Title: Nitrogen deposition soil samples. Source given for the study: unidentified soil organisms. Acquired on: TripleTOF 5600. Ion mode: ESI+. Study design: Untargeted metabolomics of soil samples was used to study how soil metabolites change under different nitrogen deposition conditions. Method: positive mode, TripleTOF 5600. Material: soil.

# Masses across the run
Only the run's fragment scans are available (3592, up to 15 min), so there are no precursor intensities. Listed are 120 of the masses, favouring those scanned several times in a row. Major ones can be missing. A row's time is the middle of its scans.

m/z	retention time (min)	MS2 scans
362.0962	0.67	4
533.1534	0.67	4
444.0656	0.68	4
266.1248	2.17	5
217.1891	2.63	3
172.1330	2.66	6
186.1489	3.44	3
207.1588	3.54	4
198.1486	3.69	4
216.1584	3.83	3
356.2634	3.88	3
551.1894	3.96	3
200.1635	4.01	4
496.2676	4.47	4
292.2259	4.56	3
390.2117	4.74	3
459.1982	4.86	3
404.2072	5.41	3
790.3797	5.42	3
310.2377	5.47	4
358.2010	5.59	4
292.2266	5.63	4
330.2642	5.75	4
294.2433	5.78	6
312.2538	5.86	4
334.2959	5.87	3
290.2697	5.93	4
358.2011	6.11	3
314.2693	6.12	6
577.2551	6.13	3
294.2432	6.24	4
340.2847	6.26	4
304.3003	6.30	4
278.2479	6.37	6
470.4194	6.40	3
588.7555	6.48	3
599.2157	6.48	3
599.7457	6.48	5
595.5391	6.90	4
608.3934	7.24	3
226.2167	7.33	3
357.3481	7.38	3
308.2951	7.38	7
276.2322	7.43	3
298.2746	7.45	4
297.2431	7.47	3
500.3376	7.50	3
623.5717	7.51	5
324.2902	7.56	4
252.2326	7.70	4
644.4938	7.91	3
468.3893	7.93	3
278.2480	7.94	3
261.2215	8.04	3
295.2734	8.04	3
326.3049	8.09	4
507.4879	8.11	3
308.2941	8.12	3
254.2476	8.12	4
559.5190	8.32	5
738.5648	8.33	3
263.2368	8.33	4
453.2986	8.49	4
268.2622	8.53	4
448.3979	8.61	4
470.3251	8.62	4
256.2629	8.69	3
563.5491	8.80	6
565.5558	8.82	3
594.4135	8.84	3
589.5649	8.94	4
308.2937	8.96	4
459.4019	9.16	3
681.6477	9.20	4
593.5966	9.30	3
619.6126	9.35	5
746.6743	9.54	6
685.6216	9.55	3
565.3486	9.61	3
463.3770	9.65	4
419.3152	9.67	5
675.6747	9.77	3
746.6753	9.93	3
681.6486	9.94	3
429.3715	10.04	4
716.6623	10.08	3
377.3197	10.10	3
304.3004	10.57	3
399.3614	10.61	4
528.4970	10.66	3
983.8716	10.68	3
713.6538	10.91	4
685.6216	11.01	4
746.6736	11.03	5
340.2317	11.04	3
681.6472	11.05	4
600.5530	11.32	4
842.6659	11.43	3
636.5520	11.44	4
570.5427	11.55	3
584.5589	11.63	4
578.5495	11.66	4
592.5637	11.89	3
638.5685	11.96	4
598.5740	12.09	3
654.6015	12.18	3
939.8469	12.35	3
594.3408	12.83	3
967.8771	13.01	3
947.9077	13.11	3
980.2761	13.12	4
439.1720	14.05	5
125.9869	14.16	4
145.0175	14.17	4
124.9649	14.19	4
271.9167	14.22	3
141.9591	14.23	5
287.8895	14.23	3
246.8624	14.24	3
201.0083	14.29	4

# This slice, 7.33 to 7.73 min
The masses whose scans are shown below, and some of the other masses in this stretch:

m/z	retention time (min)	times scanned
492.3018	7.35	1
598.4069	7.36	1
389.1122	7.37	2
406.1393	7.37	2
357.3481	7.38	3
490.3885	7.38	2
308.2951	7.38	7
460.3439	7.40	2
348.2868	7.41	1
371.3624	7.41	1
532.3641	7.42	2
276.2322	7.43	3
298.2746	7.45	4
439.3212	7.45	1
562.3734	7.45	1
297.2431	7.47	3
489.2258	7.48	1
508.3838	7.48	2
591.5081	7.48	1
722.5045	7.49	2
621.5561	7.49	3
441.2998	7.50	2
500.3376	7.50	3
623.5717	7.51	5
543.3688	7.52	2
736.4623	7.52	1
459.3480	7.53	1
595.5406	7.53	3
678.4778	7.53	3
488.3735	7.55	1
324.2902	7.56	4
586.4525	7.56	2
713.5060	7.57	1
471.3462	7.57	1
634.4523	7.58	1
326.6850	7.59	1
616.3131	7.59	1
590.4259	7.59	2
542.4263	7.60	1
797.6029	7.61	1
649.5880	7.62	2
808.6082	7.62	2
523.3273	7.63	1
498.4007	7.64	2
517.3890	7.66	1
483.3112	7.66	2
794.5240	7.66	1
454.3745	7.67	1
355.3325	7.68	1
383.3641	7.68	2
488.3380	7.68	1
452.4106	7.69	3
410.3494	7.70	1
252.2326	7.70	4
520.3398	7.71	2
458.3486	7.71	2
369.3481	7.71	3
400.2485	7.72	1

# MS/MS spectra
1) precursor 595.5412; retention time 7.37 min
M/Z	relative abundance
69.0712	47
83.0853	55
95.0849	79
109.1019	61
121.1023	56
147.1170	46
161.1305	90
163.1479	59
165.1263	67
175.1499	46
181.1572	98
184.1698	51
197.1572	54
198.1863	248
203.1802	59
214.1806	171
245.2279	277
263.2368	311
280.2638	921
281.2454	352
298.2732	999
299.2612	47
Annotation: Ion formula C36H71N2O4+; adduct and structure open. Estimated probability 0.99.
Assigned peaks:
298.2732 C18H36NO2+
281.2454 C18H33O2+
280.2638 C18H34NO+
263.2368 C18H31O+
245.2279 C18H29+
214.1806 C12H24NO2+
203.1802 C15H23+
198.1863 C12H24NO+
184.1698 C11H22NO+
181.1572 C12H21O+
165.1263 C11H17O+
163.1479 C12H19+
147.1170 C11H15+
121.1023 C9H13+
109.1019 C8H13+
95.0849 C7H11+
83.0853 C6H11+
69.0712 C5H9+

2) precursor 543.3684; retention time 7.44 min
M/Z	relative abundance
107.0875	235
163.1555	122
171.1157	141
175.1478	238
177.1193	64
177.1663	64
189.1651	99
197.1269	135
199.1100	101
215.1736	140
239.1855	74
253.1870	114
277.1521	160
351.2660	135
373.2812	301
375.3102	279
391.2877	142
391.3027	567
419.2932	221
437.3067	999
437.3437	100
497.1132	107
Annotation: Best ion formula, uncertain: C33H51O6+. This scan alone may not settle the call. Estimated probability 0.82.
Assigned peaks:
437.3437 C30H45O2+
437.3067 C29H41O3+
391.2877 C24H39O4+
375.3102 C21H43O5+
351.2660 C25H35O+
199.1100 C14H15O+
189.1651 C14H21+
175.1478 C13H19+
171.1157 C13H15+

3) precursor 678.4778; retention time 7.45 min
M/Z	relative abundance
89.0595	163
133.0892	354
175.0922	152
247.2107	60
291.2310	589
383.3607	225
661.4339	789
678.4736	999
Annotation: Best ion formula, uncertain: C35H68NO11+.

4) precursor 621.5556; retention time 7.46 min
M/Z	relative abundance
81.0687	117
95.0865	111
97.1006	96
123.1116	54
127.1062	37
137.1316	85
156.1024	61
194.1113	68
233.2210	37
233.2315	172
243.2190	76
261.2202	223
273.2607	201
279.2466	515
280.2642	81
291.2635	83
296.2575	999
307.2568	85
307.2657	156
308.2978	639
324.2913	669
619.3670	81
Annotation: Small ions: 97.1006 C7H13+, 95.0865 C7H11+. No confident formula. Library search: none.

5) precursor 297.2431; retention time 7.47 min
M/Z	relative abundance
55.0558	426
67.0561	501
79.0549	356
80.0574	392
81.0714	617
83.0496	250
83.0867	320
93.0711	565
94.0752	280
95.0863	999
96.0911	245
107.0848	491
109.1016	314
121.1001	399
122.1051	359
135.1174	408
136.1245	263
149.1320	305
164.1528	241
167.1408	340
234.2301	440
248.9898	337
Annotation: Ion formula C18H33O3+; adduct and structure open. Estimated probability 0.99.
Assigned peaks:
149.1320 C11H17+
135.1174 C10H15+
121.1001 C9H13+
109.1016 C8H13+
107.0848 C8H11+
95.0863 C7H11+
93.0711 C7H9+
83.0867 C6H11+
83.0496 C5H7O+
81.0714 C6H9+
79.0549 C6H7+

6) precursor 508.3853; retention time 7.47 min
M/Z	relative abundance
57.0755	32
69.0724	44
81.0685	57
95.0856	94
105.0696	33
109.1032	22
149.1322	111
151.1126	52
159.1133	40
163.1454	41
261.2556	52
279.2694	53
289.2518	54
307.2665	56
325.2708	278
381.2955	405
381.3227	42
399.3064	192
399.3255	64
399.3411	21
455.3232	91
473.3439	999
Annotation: C26H54NO8+; most likely C26H50O8 as [M+NH4]+. No structure assigned. Estimated probability 0.94. Class: Glycerolipids.
Assigned peaks:
473.3439 C26H49O7+ loss of H2O + NH3
279.2694 C19H35O+
261.2556 C19H33+
151.1126 C10H15O+
149.1322 C11H17+
95.0856 C7H11+
81.0685 C6H9+
Ranked candidates for C26H50O8 [M+NH4]+:
bis(2,3-dihydroxypropyl) icosanedioate, O=C(CCCCCCCCCCCCCCCCCCC(=O)OCC(O)CO)OCC(O)CO (44%)
O=C(CCCCCCCCCCCCCCCCCCC(=O)OC(CO)CO)OC(CO)CO (in silico) (6%)
bis(2,3-dihydroxypropyl) 2-ethyloctadecanedioate, CCC(CCCCCCCCCCCCCCCC(=O)OCC(O)CO)C(=O)OCC(O)CO (3%)
none of these (47%)

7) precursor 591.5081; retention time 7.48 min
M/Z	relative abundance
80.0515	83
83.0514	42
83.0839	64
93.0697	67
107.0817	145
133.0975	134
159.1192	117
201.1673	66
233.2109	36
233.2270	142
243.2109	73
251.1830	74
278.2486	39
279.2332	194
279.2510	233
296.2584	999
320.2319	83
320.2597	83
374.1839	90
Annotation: Best ion formula, uncertain: C36H67N2O4+. Estimated probability 0.63.
Assigned peaks:
320.2597 C20H34NO2+
296.2584 C18H34NO2+
279.2332 C18H31O2+
243.2109 C18H27+
233.2270 C17H29+
133.0975 C5H13N2O2+
107.0817 C3H11N2O2+
93.0697 C7H9+

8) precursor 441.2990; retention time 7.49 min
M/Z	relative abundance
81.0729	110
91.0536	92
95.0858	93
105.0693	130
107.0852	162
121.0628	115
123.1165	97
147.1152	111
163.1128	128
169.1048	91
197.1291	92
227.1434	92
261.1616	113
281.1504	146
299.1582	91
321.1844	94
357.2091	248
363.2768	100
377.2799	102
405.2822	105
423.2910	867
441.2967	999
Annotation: Best ion formula, uncertain: C28H41O4+. Estimated probability 0.60.
Assigned peaks:
441.2967 C28H41O4+ (precursor)
423.2910 C28H39O3+ loss of H2O
405.2822 C28H37O2+ loss of 2 H2O
357.2091 C22H29O4+ loss of C6H12
227.1434 C16H19O+
163.1128 C11H15O+
123.1165 C9H15+
107.0852 C8H11+
105.0693 C8H9+
95.0858 C7H11+
91.0536 C7H7+

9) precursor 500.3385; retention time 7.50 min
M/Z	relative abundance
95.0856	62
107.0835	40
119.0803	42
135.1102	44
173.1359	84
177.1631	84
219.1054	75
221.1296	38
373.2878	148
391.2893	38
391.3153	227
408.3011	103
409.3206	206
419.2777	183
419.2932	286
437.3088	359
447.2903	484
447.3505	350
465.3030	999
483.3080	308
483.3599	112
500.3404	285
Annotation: Best ion formula, uncertain: C30H46NO5+. Estimated probability 0.63.
Assigned peaks:
500.3404 C30H46NO5+ (precursor)
483.3080 C30H43O5+ loss of NH3
465.3030 C30H41O4+ loss of H2O + NH3
447.2903 C30H39O3+ loss of 2 H2O + NH3
437.3088 C29H41O3+ loss of CH5NO2
419.2932 C29H39O2+
419.2777 C25H39O5+ loss of C5H7N
373.2878 C28H37+
177.1631 C13H21+
95.0856 C7H11+

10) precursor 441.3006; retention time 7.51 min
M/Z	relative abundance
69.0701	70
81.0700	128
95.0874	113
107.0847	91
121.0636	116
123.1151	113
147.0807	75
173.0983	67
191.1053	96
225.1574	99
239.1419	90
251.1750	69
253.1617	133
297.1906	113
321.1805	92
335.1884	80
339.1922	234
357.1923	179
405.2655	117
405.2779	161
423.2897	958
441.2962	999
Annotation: Best ion formula, uncertain: C28H41O4+. Estimated probability 0.60.
Assigned peaks:
441.2962 C28H41O4+ (precursor)
423.2897 C28H39O3+ loss of H2O
405.2779 C28H37O2+ loss of 2 H2O
239.1419 C17H19O+
191.1053 C12H15O2+
147.0807 C10H11O+
121.0636 C8H9O+
107.0847 C8H11+
81.0700 C6H9+
69.0701 C5H9+

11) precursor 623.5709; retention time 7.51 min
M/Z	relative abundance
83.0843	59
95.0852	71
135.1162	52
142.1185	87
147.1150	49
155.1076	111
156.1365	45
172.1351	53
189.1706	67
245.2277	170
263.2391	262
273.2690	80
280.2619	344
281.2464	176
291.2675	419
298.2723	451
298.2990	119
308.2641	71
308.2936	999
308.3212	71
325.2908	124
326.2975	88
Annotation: Ranked ion formulas (unconfirmed): C38H75N2O4+, score 0.70. Assuming C38H75N2O4+: assigned ions: 325.2908 C24H37+, 308.2936 C20H38NO+, 298.2723 C18H36NO2+, 291.2675 C20H35O+, 281.2464 C18H33O2+, 280.2619 C18H34NO+, 263.2391 C18H31O+, 245.2277 C18H29+, 155.1076 C9H15O2+, 135.1162 C10H15+, 95.0852 C7H11+, 83.0843 C6H11+. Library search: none.

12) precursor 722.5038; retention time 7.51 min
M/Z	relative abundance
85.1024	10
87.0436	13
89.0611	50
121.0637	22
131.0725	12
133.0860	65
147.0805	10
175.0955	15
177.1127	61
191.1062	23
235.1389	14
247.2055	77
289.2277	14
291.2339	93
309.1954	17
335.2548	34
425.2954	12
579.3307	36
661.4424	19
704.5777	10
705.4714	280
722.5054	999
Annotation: Best ion formula, uncertain: C37H72NO12+.

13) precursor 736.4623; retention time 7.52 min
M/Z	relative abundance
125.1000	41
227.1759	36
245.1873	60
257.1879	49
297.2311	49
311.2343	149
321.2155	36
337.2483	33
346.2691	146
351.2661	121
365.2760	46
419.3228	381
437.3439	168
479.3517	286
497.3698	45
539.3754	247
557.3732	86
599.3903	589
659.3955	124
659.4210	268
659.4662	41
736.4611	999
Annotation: Best ion formula, uncertain: C40H66NO11+. Estimated probability 0.61.
Assigned peaks:
736.4611 C40H66NO11+ (precursor)
659.4210 C38H59O9+ loss of C2H7NO2
599.3903 C36H55O7+
497.3698 C25H53O9+
479.3517 C32H47O3+
351.2661 C25H35O+
311.2343 C22H31O+
257.1879 C18H25O+

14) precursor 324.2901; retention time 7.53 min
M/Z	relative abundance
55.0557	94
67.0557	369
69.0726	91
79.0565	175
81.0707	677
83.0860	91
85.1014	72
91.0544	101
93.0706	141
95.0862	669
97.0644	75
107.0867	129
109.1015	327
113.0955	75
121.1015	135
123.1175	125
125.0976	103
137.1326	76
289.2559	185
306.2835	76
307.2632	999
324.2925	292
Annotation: Ion formula C20H38NO2+; adduct and structure open. Estimated probability 1.00.
Assigned peaks:
324.2925 C20H38NO2+ (precursor)
307.2632 C20H35O2+ loss of NH3
137.1326 C10H17+
125.0976 C8H13O+
123.1175 C9H15+
121.1015 C9H13+
113.0955 C7H13O+
109.1015 C8H13+
107.0867 C8H11+
97.0644 C6H9O+
95.0862 C7H11+
93.0706 C7H9+
91.0544 C7H7+
85.1014 C6H13+
83.0860 C6H11+
81.0707 C6H9+
67.0557 C5H7+
55.0557 C4H7+

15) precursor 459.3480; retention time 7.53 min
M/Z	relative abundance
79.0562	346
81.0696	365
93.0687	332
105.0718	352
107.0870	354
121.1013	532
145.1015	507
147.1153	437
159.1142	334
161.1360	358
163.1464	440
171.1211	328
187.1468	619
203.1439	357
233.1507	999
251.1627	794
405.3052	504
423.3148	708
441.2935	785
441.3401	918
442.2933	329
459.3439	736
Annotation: Best ion formula, uncertain: C29H47O4+. Much of the strong signal is not assigned to this ion.

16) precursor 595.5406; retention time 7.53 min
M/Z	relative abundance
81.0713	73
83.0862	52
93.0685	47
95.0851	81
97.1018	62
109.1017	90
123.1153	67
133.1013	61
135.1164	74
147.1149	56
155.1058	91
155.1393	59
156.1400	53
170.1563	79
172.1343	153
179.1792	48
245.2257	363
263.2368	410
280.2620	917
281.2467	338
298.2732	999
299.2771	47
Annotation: Ion formula C36H71N2O4+; adduct and structure open. Estimated probability 0.99.
Assigned peaks:
298.2732 C18H36NO2+
281.2467 C18H33O2+
280.2620 C18H34NO+
263.2368 C18H31O+
245.2257 C18H29+
179.1792 C13H23+
172.1343 C9H18NO2+
155.1058 C9H15O2+
135.1164 C10H15+
133.1013 C10H13+
109.1017 C8H13+
97.1018 C7H13+
95.0851 C7H11+
93.0685 C7H9+
83.0862 C6H11+
81.0713 C6H9+

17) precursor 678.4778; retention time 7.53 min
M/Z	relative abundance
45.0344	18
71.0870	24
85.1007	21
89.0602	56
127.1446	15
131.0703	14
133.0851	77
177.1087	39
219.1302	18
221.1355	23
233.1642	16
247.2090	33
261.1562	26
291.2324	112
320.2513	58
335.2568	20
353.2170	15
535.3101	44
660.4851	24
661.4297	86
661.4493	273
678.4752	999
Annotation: C35H68NO11+; most likely C35H64O11 as [M+NH4]+. No structure assigned. Estimated probability 0.75. Class: Phenol ethers.
Assigned peaks:
678.4752 C35H68NO11+ (precursor)
661.4493 C35H65O11+ loss of NH3
535.3101 C26H47O11+
353.2170 C16H33O8+
335.2568 C21H35O3+
291.2324 C19H31O2+
133.0851 C6H13O3+
131.0703 C6H11O3+
89.0602 C4H9O2+
85.1007 C6H13+
71.0870 C5H11+
45.0344 C2H5O+
Ranked candidates for C35H64O11 [M+NH4]+:
CCCCCCCCCc1ccc(OCCOCCOCCOCCOCCOCCOCCOCCOCCOCCO)cc1 (38%)
CCCCCCCCCc1ccccc1OCCOCCOCCOCCOCCOCCOCCOCCOCCOCCO (7%)
CC(C)CCCCCCc1ccc(OCCOCCOCCOCCOCCOCCOCCOCCOCCOCCO)cc1 (7%)
none of these (48%)

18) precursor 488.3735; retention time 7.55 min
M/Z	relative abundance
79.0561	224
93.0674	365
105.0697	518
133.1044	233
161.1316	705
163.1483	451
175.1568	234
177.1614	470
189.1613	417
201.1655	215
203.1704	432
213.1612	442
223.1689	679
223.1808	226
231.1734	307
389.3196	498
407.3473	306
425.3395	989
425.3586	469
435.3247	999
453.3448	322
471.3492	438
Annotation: Ion formula C30H50NO4+; adduct and structure open. Estimated probability 0.92.
Assigned peaks:
471.3492 C30H47O4+ loss of NH3
435.3247 C30H43O2+ loss of 2 H2O + NH3
425.3395 C29H45O2+ loss of CH5NO2
389.3196 C29H41+
231.1734 C16H23O+
223.1689 C14H23O2+
201.1655 C15H21+
163.1483 C12H19+
161.1316 C12H17+
105.0697 C8H9+

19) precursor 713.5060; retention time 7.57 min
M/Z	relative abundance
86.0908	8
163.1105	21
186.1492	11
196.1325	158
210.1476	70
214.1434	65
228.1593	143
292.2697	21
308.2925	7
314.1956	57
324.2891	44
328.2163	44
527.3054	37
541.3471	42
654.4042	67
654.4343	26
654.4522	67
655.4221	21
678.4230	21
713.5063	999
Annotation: Best ion formula, uncertain: C37H69N4O9+. Estimated probability 0.59.
Assigned peaks:
713.5063 C37H69N4O9+ (precursor)
655.4221 C33H59N4O9+ loss of C4H10
654.4522 C36H64NO9+ loss of CH5N3
654.4343 C34H60N3O9+ loss of C3H9N
541.3471 C28H49N2O8+
527.3054 C25H43N4O8+
324.2891 C20H38NO2+
314.1956 C16H28NO5+
308.2925 C20H38NO+
228.1593 C12H22NO3+
214.1434 C11H20NO3+
196.1325 C11H18NO2+
186.1492 C10H20NO2+
Ranked candidates for C37H65N3O9 [M+NH4]+:
CCC(C)C1OC(=O)C(C(C)C)N(C)C(=O)C(C(C)CC)OC(=O)C(C(C)C)N(C)C(=O)C(C(C)CC)OC(=O)C(CC(C)C)N(C)C1=O (35%)
none of these (65%)

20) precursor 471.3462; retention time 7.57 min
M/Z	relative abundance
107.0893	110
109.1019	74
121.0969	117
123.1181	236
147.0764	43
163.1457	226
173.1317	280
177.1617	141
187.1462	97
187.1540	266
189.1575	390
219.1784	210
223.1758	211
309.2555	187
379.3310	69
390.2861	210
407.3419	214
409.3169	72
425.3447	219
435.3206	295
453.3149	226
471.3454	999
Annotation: Best ion formula, uncertain: C30H47O4+. Another ion of the same compound would help confirm this. Much of the strong signal is not assigned to this ion.

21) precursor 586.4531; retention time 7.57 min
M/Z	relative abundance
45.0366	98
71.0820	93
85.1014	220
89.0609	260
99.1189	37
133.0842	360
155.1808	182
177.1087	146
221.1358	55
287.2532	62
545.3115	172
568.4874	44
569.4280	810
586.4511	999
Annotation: Neutral losses: NH3 to 569.4280. Small ions: 155.1808 C11H23+, 89.0609 C4H9O2+, 85.1014 C6H13+. Possible markers: 89.0609 (polyethylene glycol unit). No confident formula. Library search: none.

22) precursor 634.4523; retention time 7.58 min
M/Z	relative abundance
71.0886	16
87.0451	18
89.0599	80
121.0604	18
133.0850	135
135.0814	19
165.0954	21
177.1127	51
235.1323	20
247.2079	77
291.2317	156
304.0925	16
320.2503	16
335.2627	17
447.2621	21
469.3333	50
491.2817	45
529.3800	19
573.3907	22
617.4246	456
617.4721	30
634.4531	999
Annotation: [M+NH4]+ of C33H60O10: Nonoxynol-9, CCCCCCCCCc1ccc(OCCOCCOCCOCCOCCOCCOCCOCCOCCO)cc1, or an isomer much like it. Estimated probability 0.91. Class: Phenol ethers.
Assigned peaks:
634.4531 C33H64NO10+ (precursor)
617.4246 C33H61O10+ loss of NH3
491.2817 C24H43O10+
469.3333 C23H49O9+
447.2621 C22H39O9+
291.2317 C19H31O2+
247.2079 C17H27O+
235.1323 C14H19O3+
177.1127 C8H17O4+
135.0814 C9H11O+
133.0850 C6H13O3+
89.0599 C4H9O2+
Ranked candidates for C33H60O10 [M+NH4]+:
Nonoxynol-9, CCCCCCCCCc1ccc(OCCOCCOCCOCCOCCOCCOCCOCCOCCO)cc1 (49%)
CCC(C)CCC(CC)c1ccc(OCCOCCOCCOCCOCCOCCOCCOCCOCCO)cc1 (7%)
CCC(C)CC(C)(CC)c1ccc(OCCOCCOCCOCCOCCOCCOCCOCCOCCO)cc1 (6%)
CCCCCCC(C)(C)c1ccc(OCCOCCOCCOCCOCCOCCOCCOCCOCCO)cc1 (5%)
none of these (33%)

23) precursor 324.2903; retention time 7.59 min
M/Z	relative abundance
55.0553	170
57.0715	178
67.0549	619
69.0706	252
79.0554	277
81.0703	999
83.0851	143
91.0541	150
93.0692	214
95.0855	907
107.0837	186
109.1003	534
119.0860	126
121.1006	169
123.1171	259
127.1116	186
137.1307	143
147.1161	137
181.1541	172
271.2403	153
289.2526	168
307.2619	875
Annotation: Ion formula C20H38NO2+; adduct and structure open. Estimated probability 1.00.
Assigned peaks:
307.2619 C20H35O2+ loss of NH3
289.2526 C20H33O+ loss of H2O + NH3
271.2403 C20H31+ loss of 2 H2O + NH3
147.1161 C11H15+
127.1116 C8H15O+
123.1171 C9H15+
121.1006 C9H13+
119.0860 C9H11+
109.1003 C8H13+
95.0855 C7H11+
93.0692 C7H9+
91.0541 C7H7+
83.0851 C6H11+
81.0703 C6H9+
79.0554 C6H7+
69.0706 C5H9+
67.0549 C5H7+
55.0553 C4H7+

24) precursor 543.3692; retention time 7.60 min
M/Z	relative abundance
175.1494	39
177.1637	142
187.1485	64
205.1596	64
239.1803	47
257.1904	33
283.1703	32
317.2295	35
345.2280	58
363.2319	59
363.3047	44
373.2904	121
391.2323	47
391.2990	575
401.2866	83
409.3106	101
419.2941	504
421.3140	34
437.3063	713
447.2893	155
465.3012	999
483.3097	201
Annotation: Best ion formula, uncertain: C33H51O6+. Estimated probability 0.87. Class: Steroids and steroid derivatives.
Assigned peaks:
483.3097 C30H43O5+ loss of C3H8O
465.3012 C30H41O4+
447.2893 C30H39O3+
437.3063 C29H41O3+
409.3106 C28H41O2+
401.2866 C22H41O6+
391.2990 C28H39O+
363.3047 C27H39+
345.2280 C18H33O6+
239.1803 C18H23+
205.1596 C14H21O+
187.1485 C14H19+
177.1637 C13H21+

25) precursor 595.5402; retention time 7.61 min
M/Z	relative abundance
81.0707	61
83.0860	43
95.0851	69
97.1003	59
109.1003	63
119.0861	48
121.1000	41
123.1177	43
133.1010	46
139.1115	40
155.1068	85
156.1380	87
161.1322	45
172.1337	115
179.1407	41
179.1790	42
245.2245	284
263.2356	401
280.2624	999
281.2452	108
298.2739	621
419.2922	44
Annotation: Ion formula C36H71N2O4+; adduct and structure open. Estimated probability 0.99.
Assigned peaks:
298.2739 C18H36NO2+
281.2452 C18H33O2+
280.2624 C18H34NO+
263.2356 C18H31O+
179.1790 C13H23+
179.1407 C7H19N2O3+
172.1337 C9H18NO2+
161.1322 C12H17+
156.1380 C9H18NO+
155.1068 C9H15O2+
139.1115 C9H15O+
133.1010 C10H13+
123.1177 C9H15+
121.1000 C9H13+
119.0861 C9H11+
109.1003 C8H13+
97.1003 C7H13+
95.0851 C7H11+
83.0860 C6H11+
81.0707 C6H9+

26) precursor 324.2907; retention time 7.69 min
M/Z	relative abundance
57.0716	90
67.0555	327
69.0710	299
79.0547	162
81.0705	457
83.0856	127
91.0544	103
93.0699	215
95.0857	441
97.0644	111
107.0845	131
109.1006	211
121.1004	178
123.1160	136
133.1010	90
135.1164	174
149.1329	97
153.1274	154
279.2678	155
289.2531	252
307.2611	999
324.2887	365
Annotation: Ion formula C20H38NO2+; adduct and structure open. Estimated probability 1.00.
Assigned peaks:
324.2887 C20H38NO2+ (precursor)
307.2611 C20H35O2+ loss of NH3
289.2531 C20H33O+ loss of H2O + NH3
279.2678 C19H35O+ loss of CH3NO
153.1274 C10H17O+
149.1329 C11H17+
135.1164 C10H15+
133.1010 C10H13+
123.1160 C9H15+
121.1004 C9H13+
109.1006 C8H13+
107.0845 C8H11+
97.0644 C6H9O+
95.0857 C7H11+
93.0699 C7H9+
91.0544 C7H7+
83.0856 C6H11+
81.0705 C6H9+
79.0547 C6H7+
69.0710 C5H9+
67.0555 C5H7+

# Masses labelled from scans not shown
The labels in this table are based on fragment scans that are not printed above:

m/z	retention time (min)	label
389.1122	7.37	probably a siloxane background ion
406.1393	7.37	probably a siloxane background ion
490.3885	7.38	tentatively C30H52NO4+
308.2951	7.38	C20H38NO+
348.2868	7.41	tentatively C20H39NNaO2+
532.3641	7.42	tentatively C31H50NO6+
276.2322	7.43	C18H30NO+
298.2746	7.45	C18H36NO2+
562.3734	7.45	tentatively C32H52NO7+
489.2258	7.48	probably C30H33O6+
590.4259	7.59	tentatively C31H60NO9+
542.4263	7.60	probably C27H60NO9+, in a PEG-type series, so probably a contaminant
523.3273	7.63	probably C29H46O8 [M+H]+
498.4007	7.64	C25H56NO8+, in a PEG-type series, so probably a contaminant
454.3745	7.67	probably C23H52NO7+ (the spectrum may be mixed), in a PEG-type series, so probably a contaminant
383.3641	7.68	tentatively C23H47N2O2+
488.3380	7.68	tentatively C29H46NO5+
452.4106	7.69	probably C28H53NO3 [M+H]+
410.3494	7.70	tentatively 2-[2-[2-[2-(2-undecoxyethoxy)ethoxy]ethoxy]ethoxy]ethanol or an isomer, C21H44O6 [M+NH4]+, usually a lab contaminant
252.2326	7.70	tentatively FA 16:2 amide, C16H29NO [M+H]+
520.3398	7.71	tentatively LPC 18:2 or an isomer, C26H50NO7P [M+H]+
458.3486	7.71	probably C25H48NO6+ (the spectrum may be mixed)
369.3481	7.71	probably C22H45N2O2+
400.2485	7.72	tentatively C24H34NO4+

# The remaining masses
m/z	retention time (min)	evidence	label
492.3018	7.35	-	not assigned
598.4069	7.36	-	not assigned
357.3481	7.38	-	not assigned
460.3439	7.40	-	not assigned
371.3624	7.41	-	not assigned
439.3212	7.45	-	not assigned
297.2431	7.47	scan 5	C18H33O3+
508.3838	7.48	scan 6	probably C26H50O8 [M+NH4]+
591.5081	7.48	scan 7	tentatively C36H67N2O4+
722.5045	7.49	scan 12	tentatively C37H72NO12+
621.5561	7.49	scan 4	not assigned
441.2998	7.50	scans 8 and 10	tentatively C28H41O4+
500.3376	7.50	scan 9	tentatively C30H46NO5+
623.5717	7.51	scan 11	not assigned
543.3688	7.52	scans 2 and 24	tentatively C33H51O6+
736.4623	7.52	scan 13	tentatively C40H66NO11+
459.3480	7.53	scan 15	tentatively C29H47O4+ (the spectrum may be mixed)
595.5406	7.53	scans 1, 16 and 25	C36H71N2O4+
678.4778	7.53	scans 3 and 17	probably C35H64O11 [M+NH4]+
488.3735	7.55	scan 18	C30H50NO4+
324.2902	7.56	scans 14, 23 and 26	C20H38NO2+
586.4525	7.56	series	probably a PEG-type polymer or detergent, in a series 44.026 Da apart in neutral mass
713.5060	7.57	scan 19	tentatively C37H69N4O9+
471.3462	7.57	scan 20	tentatively C30H47O4+ (the spectrum may be mixed)
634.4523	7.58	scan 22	Nonoxynol-9 or an isomer, C33H60O10 [M+NH4]+, usually a lab contaminant
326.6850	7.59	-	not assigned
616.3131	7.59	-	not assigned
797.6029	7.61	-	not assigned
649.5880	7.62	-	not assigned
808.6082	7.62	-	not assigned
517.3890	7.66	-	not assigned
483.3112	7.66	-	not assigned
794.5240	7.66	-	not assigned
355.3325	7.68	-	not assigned